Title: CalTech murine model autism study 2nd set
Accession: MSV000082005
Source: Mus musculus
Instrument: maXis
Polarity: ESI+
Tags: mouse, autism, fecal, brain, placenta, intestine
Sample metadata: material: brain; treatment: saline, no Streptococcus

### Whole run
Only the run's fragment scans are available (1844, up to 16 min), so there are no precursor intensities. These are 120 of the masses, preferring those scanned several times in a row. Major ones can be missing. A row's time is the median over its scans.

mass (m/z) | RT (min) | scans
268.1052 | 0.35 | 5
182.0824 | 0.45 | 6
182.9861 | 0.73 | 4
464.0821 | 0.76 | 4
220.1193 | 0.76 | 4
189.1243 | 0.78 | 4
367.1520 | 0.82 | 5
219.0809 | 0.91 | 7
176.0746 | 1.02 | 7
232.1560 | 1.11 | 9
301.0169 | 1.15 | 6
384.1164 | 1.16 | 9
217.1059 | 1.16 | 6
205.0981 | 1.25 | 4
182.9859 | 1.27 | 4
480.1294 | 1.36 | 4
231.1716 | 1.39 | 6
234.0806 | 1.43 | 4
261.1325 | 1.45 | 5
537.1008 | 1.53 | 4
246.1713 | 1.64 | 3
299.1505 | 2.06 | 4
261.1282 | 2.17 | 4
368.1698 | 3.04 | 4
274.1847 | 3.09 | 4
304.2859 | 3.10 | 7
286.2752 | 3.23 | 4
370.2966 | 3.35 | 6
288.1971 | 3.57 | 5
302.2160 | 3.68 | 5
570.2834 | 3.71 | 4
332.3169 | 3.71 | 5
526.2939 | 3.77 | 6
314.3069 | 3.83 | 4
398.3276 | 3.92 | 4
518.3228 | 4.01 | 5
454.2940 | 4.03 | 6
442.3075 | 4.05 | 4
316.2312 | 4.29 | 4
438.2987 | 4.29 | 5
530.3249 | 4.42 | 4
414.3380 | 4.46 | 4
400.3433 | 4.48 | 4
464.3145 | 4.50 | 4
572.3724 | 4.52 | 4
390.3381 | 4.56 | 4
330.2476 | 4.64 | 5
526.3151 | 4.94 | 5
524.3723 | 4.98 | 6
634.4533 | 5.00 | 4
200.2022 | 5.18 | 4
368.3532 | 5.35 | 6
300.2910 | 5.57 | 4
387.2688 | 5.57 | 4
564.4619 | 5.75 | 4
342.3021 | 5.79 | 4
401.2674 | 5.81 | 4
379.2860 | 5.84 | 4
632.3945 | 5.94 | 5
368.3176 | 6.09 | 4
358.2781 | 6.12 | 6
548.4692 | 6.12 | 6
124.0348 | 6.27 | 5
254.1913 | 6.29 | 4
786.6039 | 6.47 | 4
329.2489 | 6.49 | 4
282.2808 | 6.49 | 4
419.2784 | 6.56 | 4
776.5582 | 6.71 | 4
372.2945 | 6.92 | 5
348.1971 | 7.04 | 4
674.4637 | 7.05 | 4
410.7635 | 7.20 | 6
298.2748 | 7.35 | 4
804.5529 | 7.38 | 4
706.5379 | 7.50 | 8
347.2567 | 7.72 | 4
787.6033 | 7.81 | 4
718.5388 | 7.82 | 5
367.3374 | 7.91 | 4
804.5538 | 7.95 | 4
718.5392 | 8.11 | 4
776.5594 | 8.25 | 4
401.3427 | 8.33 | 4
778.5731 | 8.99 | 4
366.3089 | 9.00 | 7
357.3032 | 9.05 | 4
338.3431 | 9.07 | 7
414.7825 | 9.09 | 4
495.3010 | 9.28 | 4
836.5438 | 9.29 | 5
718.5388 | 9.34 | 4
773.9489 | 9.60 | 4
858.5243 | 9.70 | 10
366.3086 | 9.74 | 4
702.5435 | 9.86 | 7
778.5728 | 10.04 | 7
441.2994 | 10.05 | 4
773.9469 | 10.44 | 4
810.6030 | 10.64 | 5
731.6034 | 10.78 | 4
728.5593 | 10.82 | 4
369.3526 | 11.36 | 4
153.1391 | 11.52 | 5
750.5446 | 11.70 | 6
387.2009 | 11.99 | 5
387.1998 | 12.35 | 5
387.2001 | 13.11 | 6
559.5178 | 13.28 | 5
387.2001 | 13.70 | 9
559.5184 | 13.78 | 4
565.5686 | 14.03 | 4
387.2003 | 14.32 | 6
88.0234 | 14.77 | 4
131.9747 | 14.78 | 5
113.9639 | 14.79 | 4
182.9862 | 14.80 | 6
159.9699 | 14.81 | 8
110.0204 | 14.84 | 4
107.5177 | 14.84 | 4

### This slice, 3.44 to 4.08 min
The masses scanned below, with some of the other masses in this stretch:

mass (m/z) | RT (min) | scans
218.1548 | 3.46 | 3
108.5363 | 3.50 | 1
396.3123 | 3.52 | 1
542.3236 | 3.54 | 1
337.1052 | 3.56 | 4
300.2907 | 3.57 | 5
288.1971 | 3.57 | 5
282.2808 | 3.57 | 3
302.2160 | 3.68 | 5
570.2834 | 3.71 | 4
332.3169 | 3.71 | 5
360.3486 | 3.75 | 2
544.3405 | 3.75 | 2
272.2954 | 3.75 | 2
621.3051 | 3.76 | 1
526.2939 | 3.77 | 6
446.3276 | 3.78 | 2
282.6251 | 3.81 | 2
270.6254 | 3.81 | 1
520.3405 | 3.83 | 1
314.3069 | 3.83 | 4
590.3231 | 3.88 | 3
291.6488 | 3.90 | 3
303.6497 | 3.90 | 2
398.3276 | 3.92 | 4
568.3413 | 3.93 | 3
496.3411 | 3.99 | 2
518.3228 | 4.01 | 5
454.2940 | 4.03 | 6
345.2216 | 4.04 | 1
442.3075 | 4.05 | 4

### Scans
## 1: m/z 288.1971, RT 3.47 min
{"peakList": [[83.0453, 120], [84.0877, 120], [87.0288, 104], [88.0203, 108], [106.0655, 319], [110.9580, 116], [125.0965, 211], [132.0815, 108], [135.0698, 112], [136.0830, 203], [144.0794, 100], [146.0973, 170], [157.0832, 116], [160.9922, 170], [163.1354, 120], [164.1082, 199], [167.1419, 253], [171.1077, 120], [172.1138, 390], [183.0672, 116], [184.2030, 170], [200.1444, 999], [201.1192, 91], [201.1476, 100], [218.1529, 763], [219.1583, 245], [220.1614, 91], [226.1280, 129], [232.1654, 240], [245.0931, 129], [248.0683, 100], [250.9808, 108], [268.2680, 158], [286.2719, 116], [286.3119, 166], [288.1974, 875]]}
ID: Ion formula probably C18H26NO2+.

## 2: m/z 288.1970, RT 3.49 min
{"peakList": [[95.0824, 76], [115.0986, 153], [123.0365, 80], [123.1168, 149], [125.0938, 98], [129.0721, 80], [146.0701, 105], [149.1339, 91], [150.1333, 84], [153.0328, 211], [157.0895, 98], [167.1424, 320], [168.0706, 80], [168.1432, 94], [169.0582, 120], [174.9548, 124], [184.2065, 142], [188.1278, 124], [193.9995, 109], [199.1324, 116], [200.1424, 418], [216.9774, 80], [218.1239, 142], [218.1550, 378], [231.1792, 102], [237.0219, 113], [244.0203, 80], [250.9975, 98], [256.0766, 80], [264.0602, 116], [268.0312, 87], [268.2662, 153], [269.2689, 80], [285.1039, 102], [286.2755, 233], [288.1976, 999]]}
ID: Ion formula probably C18H26NO2+.

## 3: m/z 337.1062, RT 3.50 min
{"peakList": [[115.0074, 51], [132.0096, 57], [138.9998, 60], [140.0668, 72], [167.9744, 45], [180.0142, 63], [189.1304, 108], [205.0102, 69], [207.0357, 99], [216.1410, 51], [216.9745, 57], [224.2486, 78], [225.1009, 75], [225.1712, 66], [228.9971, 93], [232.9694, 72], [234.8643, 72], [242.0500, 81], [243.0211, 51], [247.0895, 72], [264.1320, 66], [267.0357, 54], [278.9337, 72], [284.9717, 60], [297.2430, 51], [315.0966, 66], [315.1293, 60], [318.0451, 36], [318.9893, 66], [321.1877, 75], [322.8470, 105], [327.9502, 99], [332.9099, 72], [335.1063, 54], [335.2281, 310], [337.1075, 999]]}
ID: Ion formula probably C18H18NaO5+. Another ion of the same compound would help confirm this.

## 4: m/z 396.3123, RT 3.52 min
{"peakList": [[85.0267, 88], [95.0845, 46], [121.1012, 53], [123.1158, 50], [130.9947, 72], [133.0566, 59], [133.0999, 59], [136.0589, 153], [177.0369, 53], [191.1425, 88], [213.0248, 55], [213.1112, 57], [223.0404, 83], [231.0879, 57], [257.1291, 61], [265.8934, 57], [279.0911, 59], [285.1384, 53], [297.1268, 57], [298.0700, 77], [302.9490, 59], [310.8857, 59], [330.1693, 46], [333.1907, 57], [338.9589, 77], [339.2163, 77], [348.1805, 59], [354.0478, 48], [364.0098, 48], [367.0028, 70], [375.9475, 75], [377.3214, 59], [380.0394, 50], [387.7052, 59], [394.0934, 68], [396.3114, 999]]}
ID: Ion formula probably C23H42NO4+.

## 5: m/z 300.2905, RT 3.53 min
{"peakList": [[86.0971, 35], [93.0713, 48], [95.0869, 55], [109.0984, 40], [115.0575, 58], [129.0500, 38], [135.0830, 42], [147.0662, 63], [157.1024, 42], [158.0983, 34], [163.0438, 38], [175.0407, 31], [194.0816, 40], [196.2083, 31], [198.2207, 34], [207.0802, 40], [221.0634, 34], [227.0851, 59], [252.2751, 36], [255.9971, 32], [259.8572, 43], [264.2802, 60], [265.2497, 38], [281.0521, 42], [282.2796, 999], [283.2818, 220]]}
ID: Precursor loses H2O to 282.2796. C18H38NO2+; most likely C18H37NO2 as [M+H]+. No structure assigned.

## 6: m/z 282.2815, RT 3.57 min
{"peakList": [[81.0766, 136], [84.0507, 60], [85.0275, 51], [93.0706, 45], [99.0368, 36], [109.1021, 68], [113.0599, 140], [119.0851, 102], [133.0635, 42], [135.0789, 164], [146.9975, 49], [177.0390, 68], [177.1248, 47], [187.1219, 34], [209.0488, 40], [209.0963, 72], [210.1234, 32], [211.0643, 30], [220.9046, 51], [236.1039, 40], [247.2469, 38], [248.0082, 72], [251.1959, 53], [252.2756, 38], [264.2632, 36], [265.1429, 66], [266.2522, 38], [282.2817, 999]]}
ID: Ion formula probably C18H36NO+. This scan alone may not settle the call.

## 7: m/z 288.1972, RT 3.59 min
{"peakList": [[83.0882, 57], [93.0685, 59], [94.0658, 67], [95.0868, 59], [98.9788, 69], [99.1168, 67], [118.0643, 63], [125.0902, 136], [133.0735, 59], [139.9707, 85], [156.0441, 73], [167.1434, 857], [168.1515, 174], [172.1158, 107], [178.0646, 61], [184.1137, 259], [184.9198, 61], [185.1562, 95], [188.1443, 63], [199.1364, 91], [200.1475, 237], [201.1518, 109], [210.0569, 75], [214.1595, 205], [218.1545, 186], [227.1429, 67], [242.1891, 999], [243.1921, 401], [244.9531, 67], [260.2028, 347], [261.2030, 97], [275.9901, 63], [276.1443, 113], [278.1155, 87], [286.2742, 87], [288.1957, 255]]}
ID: Precursor loses CO to 260.2028. Ion formula probably C18H26NO2+. This scan alone may not settle the call.

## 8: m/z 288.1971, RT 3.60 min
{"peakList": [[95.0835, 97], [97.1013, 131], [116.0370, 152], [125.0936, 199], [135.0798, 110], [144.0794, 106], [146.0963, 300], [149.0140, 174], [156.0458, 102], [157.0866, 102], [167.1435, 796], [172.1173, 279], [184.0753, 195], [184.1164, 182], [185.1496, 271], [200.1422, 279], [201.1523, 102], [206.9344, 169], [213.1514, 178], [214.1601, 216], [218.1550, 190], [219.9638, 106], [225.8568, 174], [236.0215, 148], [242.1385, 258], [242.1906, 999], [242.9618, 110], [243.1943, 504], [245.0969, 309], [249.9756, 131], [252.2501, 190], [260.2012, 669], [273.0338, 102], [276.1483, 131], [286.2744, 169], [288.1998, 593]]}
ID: Precursor loses CO to 260.2012, CH2O2 to 242.1906. By mass alone: 146.0963 C10H12N+, 97.1013 C7H13+. Ranked ion formulas (unconfirmed): C18H26NO2+, score 0.57. If right, neutral C18H25NO2, [M+H]+. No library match.

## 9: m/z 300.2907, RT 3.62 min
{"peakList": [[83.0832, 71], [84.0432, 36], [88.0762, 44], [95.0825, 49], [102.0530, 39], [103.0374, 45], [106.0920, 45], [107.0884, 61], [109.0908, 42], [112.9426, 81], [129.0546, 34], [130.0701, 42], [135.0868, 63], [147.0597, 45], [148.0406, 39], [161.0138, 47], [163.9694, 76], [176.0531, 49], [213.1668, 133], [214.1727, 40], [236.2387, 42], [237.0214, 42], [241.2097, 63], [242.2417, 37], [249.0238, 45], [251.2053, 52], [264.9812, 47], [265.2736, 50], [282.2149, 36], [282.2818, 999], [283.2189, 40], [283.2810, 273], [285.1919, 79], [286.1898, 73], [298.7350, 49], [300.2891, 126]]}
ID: Ion formula C18H38NO2+; adduct and structure open.

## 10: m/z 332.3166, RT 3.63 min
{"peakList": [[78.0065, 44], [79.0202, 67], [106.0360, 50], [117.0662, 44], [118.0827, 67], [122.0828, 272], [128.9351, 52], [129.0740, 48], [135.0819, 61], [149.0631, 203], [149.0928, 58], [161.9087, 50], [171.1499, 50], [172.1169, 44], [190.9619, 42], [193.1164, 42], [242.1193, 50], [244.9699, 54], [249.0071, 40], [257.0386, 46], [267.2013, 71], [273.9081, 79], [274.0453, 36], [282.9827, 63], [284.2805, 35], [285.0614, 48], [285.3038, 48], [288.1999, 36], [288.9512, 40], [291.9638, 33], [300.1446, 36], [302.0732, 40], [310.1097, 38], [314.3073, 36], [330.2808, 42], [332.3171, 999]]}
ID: Precursor loses H2O to 314.3073. Ion formula probably C19H42NO3+.

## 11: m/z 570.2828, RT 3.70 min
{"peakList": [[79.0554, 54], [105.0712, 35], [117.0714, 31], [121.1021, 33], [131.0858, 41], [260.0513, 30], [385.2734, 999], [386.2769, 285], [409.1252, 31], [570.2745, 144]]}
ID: Ion formula C28H45NO9P+; adduct and structure open.

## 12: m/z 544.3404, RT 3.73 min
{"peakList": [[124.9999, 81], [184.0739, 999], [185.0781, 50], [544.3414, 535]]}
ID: C28H51NO7P+; most likely C28H50NO7P as [M+H]+. No structure assigned.

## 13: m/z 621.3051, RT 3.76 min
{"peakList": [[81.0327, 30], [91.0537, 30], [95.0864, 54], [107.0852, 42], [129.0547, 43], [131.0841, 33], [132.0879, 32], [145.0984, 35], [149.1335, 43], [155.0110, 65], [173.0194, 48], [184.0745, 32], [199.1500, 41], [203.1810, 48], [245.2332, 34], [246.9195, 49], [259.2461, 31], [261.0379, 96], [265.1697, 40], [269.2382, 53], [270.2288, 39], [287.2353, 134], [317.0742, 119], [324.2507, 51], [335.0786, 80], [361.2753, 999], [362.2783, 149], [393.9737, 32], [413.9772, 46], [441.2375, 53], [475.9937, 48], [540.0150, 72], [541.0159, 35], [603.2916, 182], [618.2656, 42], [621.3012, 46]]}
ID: Probably LPI 20:4, C29H49O12P, as [M+H]+.

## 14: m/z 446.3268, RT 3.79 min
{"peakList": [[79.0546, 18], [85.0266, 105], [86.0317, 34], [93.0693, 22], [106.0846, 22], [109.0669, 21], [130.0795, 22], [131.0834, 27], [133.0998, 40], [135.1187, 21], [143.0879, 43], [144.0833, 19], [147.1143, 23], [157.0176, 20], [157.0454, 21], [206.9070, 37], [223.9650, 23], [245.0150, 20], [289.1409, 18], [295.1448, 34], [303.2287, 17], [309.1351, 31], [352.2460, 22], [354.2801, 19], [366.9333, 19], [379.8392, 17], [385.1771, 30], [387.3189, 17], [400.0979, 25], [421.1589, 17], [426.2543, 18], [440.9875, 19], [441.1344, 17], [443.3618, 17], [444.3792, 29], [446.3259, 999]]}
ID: Ion formula probably C27H44NO4+.

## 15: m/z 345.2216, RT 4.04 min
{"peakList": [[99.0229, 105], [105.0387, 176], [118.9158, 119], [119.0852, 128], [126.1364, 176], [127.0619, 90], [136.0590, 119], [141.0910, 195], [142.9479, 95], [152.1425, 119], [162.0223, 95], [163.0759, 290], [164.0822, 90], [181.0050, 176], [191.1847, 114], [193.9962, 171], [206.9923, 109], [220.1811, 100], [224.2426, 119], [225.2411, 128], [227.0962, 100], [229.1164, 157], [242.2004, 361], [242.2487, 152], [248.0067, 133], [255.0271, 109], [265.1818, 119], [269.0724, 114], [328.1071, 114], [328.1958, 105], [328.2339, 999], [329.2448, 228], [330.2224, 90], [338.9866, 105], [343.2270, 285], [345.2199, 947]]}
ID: Precursor loses NH3 to 328.1958. By mass alone: 119.0852 C9H11+. No confident formula. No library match.

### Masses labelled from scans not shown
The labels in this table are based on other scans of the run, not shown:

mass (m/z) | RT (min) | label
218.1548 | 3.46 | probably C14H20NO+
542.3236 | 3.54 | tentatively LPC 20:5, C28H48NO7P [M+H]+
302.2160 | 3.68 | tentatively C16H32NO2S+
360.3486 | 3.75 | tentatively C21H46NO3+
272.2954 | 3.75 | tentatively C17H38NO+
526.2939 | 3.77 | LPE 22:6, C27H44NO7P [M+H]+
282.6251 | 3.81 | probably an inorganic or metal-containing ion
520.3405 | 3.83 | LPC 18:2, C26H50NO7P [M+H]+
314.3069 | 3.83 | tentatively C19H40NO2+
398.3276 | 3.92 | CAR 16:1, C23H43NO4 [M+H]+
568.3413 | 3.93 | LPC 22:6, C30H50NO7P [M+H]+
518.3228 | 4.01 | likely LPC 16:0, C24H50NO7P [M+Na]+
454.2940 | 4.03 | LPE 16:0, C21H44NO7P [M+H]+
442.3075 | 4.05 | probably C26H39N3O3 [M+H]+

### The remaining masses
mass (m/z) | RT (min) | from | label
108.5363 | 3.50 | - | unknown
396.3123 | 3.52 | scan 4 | tentatively C23H42NO4+
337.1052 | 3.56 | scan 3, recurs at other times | tentatively C18H18NaO5+ (perhaps background, or a peak's tail)
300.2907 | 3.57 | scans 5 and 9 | probably C18H37NO2 [M+H]+
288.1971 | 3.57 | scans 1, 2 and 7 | tentatively C18H26NO2+
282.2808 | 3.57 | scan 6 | tentatively C18H36NO+
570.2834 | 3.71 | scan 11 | C28H45NO9P+
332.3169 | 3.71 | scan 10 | tentatively C19H42NO3+
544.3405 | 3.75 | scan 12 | probably C28H50NO7P [M+H]+
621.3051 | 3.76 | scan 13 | likely LPI 20:4, C29H49O12P [M+H]+
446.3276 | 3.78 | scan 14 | tentatively C27H44NO4+
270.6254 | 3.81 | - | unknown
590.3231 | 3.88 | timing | probably [M+Na]+ of the molecule that gives 568.3413 (LPC 22:6)
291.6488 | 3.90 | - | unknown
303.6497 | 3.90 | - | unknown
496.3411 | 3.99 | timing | probably [M+H]+ of the molecule that gives 518.3228 (likely LPC 16:0)
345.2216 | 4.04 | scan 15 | unknown

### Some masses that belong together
- At 3.93 min, 2 masses probably come from one molecule, LPC 22:6 (C30H50NO7P): 568.3413 [M+H]+ and 590.3231 [M+Na]+.
- At 4.01 min, 2 masses probably come from one molecule, likely LPC 16:0 (C24H50NO7P): 518.3228 [M+Na]+ and 496.3411 [M+H]+.